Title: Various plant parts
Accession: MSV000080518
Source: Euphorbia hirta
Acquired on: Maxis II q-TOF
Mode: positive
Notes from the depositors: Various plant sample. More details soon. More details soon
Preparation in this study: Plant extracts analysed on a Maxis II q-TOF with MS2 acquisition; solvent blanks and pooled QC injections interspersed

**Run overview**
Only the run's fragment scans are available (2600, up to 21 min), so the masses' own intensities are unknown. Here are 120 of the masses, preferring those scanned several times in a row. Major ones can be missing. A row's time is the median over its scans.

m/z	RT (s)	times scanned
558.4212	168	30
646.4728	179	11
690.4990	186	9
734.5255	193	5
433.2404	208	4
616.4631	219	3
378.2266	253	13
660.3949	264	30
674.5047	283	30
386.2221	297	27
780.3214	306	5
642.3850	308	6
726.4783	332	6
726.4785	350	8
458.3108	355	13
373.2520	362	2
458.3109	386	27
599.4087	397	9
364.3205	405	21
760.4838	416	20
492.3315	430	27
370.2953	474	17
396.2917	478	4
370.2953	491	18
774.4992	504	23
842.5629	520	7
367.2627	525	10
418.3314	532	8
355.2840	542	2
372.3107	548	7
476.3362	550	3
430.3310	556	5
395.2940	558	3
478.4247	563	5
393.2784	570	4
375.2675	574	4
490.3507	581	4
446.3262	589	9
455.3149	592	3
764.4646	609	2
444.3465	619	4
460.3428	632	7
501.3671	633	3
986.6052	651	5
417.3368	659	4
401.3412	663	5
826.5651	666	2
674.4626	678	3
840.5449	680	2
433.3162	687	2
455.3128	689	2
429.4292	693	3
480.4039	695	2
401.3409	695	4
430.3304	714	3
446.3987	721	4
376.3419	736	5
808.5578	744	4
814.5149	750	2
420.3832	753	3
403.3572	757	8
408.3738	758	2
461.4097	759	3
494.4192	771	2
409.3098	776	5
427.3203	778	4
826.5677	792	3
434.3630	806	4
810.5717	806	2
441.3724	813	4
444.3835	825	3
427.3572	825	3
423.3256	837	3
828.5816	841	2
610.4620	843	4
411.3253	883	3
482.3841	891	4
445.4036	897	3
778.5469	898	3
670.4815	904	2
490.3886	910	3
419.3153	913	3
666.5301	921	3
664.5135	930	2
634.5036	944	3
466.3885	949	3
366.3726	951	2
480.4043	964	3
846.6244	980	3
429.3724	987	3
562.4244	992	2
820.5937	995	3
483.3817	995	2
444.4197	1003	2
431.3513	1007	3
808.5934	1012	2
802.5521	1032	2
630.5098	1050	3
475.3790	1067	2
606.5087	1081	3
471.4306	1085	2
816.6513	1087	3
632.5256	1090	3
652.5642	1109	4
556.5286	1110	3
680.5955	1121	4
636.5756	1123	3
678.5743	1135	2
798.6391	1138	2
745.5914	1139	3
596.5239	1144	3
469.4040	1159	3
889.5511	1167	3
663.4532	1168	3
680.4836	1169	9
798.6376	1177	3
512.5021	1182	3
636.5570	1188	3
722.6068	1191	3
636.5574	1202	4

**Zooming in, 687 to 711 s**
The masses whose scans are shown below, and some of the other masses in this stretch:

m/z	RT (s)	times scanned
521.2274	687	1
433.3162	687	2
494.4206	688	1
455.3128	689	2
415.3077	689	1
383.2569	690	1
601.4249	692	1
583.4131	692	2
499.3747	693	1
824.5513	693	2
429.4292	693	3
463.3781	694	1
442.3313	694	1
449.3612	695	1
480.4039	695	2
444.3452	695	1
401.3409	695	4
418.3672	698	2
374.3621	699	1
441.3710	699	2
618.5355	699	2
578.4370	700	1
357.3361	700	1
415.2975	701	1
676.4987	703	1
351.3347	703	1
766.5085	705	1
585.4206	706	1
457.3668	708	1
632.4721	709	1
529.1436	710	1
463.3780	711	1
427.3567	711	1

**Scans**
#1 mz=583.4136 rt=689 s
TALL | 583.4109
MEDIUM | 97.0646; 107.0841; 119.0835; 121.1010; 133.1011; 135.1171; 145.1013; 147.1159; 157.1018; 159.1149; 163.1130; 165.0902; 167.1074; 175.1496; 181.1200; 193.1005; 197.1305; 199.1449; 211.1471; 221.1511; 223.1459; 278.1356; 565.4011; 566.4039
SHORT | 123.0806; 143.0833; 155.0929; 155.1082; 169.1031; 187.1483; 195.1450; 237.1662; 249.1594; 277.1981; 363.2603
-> The ion is C40H55O3+.

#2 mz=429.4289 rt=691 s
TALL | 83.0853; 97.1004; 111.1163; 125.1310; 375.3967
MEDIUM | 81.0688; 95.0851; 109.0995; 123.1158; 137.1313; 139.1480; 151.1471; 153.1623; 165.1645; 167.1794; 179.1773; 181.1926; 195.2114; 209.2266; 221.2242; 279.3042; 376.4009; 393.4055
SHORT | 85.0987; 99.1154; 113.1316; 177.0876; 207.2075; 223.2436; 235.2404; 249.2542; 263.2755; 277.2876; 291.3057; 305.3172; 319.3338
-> C27H57O3+; most likely C27H56O3 as [M+H]+. No structure assigned. Estimated probability 0.99. Class: Fatty Acyls.
Fragment ions:
  81.0688 C6H9+
  83.0853 C6H11+
  95.0851 C7H11+
  97.1004 C7H13+
  111.1163 C8H15+
  113.1316 C8H17+
  137.1313 C10H17+
  139.1480 C10H19+
  151.1471 C11H19+
  167.1794 C12H23+
  209.2266 C15H29+
  375.3967 C27H51+ (3 H2O lost)

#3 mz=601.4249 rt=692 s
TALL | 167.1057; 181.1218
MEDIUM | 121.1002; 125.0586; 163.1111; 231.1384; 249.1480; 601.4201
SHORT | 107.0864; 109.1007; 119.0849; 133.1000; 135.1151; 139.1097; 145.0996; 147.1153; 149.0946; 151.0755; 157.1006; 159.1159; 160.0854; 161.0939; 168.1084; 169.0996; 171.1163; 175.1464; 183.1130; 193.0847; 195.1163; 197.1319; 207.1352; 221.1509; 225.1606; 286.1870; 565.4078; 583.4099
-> The ion is C40H57O4+. Estimated probability 0.98. Class: Prenol lipids.
Fragment ions:
  125.0586 C7H9O2+
  157.1006 C12H13+
  163.1111 C11H15O+
  167.1057 C10H15O2+
  181.1218 C11H17O2+
  193.0847 C11H13O3+
  231.1384 C15H19O2+
  249.1480 C15H21O3+
  601.4201 precursor

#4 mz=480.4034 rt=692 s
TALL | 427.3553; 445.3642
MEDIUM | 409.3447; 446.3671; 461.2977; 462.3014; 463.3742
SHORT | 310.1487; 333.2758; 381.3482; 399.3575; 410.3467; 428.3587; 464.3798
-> Best ion formula, uncertain: C29H54NO4+. This ion alone may not settle the call.

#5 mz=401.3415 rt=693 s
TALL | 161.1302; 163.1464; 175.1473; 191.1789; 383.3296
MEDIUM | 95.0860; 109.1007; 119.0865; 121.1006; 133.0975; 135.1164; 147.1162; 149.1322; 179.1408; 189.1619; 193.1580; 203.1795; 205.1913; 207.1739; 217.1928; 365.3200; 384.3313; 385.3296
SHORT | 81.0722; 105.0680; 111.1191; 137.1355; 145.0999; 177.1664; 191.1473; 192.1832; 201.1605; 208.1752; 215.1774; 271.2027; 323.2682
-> C27H45O2+; most likely C27H44O2 as [M+H]+. No structure assigned. Estimated probability 0.80.
Ranked candidates for C27H44O2 [M+H]+:
  CC1(C)C(O)CCC2(C)C1CCC1(C)C2CCC2C1(C)CCC1(C)CCC3OC321: 0.10
  CC12CCC(=O)C1C1CCC3C4(C)CCC(O)C(C)(C)C4CCC3(C)C1(C)CC2: 0.09
  something else: 0.81
Fragment ions:
  95.0860 C7H11+
  109.1007 C8H13+
  145.0999 C11H13+
  147.1162 C11H15+
  175.1473 C13H19+
  191.1789 C14H23+
  193.1580 C13H21O+
  203.1795 C15H23+
  207.1739 C14H23O+
  365.3200 C27H41+ (2 H2O lost)
  383.3296 C27H43O+ (H2O lost)

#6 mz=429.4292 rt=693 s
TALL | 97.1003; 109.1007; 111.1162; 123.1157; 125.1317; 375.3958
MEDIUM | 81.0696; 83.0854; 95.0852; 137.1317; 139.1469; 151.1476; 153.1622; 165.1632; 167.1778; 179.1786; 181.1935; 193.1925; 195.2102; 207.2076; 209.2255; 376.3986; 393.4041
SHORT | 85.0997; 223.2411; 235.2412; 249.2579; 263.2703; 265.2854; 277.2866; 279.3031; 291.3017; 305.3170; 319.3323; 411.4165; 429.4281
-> C27H57O3+; most likely C27H56O3 as [M+H]+. No structure assigned. Estimated probability 0.99. Class: Fatty Acyls.
Fragment ions:
  81.0696 C6H9+
  83.0854 C6H11+
  95.0852 C7H11+
  97.1003 C7H13+
  109.1007 C8H13+
  111.1162 C8H15+
  125.1317 C9H17+
  137.1317 C10H17+
  139.1469 C10H19+
  151.1476 C11H19+
  165.1632 C12H21+
  179.1786 C13H23+
  195.2102 C14H27+
  209.2255 C15H29+
  223.2411 C16H31+
  235.2412 C17H31+
  429.4281 precursor

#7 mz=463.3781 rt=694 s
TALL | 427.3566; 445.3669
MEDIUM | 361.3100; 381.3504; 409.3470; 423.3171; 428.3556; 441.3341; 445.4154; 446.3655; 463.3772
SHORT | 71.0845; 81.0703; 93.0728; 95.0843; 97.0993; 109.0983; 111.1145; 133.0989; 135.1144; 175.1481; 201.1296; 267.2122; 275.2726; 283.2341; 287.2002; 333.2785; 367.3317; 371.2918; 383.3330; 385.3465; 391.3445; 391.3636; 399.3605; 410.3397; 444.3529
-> C29H51O4+; most likely C29H50O4 as [M+H]+. No structure assigned. Estimated probability 0.81.
Fragment ions:
  81.0703 C6H9+
  175.1481 C13H19+
  275.2726 C20H35+
  333.2785 C22H37O2+
  361.3100 C24H41O2+
  381.3504 C28H45+
  385.3465 C27H45O+ (C2H6O3 lost)
  399.3605 C28H47O+ (CH2O2 + H2O lost)
  409.3470 C29H45O+ (3 H2O lost)
  427.3566 C29H47O2+ (2 H2O lost)
  445.3669 C29H49O3+ (H2O lost)
  463.3772 precursor

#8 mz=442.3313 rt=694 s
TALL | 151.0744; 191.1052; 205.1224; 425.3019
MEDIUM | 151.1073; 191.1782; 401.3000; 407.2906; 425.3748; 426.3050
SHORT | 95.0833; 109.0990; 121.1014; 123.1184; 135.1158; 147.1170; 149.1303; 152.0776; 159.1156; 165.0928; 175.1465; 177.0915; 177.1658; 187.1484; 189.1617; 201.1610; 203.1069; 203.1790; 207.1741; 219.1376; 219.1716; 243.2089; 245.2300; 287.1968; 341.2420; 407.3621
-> C28H44NO3+; most likely C28H40O3 as [M+NH4]+. No structure assigned. Estimated probability 0.96.
Fragment ions:
  147.1170 C11H15+
  151.0744 C9H11O2+
  177.0915 C11H13O2+
  191.1782 C14H23+
  203.1790 C15H23+
  205.1224 C13H17O2+
  219.1376 C14H19O2+

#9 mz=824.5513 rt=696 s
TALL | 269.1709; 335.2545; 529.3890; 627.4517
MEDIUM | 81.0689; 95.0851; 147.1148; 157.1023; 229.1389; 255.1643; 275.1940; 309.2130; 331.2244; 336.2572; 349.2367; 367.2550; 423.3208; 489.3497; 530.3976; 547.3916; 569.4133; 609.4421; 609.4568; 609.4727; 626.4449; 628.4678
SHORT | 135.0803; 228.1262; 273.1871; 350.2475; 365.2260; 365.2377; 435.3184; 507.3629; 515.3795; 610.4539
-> Small ions: 135.0803 C9H11O+, 95.0851 C7H11+. Formula: undetermined. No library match.

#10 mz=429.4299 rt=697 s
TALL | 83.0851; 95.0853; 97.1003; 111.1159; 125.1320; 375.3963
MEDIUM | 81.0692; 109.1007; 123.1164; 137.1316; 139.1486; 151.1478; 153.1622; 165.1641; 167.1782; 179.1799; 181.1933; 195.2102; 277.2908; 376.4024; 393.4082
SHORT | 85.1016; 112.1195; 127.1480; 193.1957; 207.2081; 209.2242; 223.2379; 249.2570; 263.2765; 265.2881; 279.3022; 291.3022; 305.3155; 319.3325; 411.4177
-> C27H57O3+; most likely C27H56O3 as [M+H]+. No structure assigned. Estimated probability 0.99. Class: Fatty Acyls.
Fragment ions:
  81.0692 C6H9+
  83.0851 C6H11+
  85.1016 C6H13+
  95.0853 C7H11+
  97.1003 C7H13+
  109.1007 C8H13+
  111.1159 C8H15+
  125.1320 C9H17+
  127.1480 C9H19+
  137.1316 C10H17+
  139.1486 C10H19+
  151.1478 C11H19+
  165.1641 C12H21+
  167.1782 C12H23+
  179.1799 C13H23+
  195.2102 C14H27+
  375.3963 C27H51+ (3 H2O lost)
  393.4082 C27H53O+ (2 H2O lost)
  411.4177 C27H55O2+ (H2O lost)

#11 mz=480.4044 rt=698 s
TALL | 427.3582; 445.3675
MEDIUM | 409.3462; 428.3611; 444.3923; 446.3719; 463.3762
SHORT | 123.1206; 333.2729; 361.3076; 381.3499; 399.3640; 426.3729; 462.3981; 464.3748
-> Elutes with scan 7, and together they fit one molecule, C29H50O4, as [M+H]+ there and [M+NH4]+ here. That would make the ion C29H54NO4+.
Fragment ions:
  381.3499 C28H45+
  409.3462 C29H45O+
  445.3675 C29H49O3+ (H2O + NH3 lost)
  463.3762 C29H51O4+ (NH3 lost)

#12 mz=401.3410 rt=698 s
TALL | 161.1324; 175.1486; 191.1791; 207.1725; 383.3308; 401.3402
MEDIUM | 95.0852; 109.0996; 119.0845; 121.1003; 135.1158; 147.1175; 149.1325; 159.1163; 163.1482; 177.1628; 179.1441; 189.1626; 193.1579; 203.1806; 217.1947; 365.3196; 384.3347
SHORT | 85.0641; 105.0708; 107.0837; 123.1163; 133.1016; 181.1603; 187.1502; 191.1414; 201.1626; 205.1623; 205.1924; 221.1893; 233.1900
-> C27H45O2+; most likely C27H44O2 as [M+H]+. No structure assigned. Estimated probability 0.81.
Ranked candidates for C27H44O2 [M+H]+:
  CC1(C)C(O)CCC2(C)C1CCC1(C)C2CCC2C1(C)CCC1(C)CCC3OC321: 0.10
  CC12CCC(=O)C1C1CCC3C4(C)CCC(O)C(C)(C)C4CCC3(C)C1(C)CC2: 0.09
  something else: 0.81
Fragment ions:
  85.0641 C5H9O+
  95.0852 C7H11+
  119.0845 C9H11+
  147.1175 C11H15+
  159.1163 C12H15+
  163.1482 C12H19+
  175.1486 C13H19+
  177.1628 C13H21+
  189.1626 C14H21+
  191.1791 C14H23+
  193.1579 C13H21O+
  201.1626 C15H21+
  217.1947 C16H25+
  221.1893 C15H25O+
  233.1900 C16H25O+
  365.3196 C27H41+ (2 H2O lost)
  383.3308 C27H43O+ (H2O lost)
  401.3402 precursor

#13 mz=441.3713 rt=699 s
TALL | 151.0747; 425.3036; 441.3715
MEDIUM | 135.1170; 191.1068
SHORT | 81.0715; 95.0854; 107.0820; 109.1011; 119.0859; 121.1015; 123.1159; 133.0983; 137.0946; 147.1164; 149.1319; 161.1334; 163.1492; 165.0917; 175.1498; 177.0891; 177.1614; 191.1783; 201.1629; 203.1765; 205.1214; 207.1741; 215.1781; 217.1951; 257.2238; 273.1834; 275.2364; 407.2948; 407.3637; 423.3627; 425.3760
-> The ion is C30H49O2+. Estimated probability 0.93. Class: Prenol lipids. A better scan would help confirm this.
Fragment ions:
  95.0854 C7H11+
  109.1011 C8H13+
  119.0859 C9H11+
  147.1164 C11H15+
  151.0747 C9H11O2+
  191.1068 C12H15O2+
  191.1783 C14H23+
  201.1629 C15H21+
  205.1214 C13H17O2+
  207.1741 C14H23O+
  215.1781 C16H23+
  217.1951 C16H25+
  273.1834 C18H25O2+
  275.2364 C19H31O+
  423.3627 C30H47O+ (H2O lost)
  441.3715 precursor

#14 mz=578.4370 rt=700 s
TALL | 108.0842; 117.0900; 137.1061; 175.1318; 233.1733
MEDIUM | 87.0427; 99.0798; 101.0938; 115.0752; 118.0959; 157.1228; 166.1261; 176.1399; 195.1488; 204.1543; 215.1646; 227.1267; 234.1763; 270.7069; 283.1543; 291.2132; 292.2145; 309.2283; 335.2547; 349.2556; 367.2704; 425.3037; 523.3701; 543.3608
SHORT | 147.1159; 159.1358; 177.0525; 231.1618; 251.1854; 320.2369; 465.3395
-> Small ions: 147.1159 C11H15+, 115.0752 C6H11O2+. Formula: undetermined. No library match.

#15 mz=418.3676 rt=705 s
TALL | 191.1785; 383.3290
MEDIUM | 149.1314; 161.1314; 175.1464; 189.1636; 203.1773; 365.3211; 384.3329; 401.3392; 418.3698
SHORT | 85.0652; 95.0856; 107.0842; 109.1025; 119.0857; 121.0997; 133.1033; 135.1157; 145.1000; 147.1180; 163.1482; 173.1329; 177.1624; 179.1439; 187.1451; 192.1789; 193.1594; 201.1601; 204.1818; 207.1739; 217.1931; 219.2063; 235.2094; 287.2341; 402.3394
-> This mass peaks at the same time as that of scan 5, and the two masses fit one molecule, C27H44O2, as [M+H]+ there and [M+NH4]+ here. The ion is then C27H48NO2+.
Fragment ions:
  95.0856 C7H11+
  119.0857 C9H11+
  163.1482 C12H19+
  189.1636 C14H21+
  191.1785 C14H23+
  207.1739 C14H23O+
  383.3290 C27H43O+ (H2O + NH3 lost)
  401.3392 C27H45O2+ (NH3 lost)
  418.3698 precursor

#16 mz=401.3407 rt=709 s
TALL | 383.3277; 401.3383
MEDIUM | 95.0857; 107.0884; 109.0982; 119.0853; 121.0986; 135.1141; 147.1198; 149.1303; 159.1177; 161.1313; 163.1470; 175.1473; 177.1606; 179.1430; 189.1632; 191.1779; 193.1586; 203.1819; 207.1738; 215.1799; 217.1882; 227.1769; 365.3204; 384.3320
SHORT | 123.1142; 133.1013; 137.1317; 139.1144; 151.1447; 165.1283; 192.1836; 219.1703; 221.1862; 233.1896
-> The ion is C27H45O2+. A better scan would help confirm this.

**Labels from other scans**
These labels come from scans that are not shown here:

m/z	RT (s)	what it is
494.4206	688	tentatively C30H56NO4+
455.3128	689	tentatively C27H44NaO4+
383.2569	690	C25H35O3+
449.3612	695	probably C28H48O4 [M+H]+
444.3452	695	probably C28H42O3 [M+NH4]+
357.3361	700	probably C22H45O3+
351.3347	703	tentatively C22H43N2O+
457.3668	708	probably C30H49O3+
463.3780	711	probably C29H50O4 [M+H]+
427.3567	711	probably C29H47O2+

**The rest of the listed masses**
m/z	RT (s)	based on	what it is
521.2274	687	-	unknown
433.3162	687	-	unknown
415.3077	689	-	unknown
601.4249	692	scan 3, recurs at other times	C40H57O4+ (perhaps background, or a peak's tail)
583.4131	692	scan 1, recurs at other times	probably C40H55O3+ (perhaps background, or a peak's tail)
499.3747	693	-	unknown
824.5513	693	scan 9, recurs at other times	unknown (perhaps background, or a peak's tail)
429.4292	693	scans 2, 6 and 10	probably C27H56O3 [M+H]+
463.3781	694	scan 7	probably C29H50O4 [M+H]+
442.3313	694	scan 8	probably C28H40O3 [M+NH4]+
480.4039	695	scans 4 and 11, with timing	probably [M+NH4]+ of the molecule that gives 463.3781 (C29H50O4)
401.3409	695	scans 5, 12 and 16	probably C27H44O2 [M+H]+
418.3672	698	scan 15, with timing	probably [M+NH4]+ of the molecule that gives 401.3409 (C27H44O2)
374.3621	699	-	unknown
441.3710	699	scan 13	probably C30H49O2+
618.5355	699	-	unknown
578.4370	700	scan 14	unknown
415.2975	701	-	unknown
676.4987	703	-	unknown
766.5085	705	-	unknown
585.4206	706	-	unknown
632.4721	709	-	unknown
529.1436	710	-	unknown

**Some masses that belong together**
- At 694 s, 2 masses probably come from one molecule, C29H50O4: 463.3781 [M+H]+ and 480.4039 [M+NH4]+.
- At 695 s, 2 masses probably come from one molecule, C27H44O2: 401.3409 [M+H]+ and 418.3672 [M+NH4]+.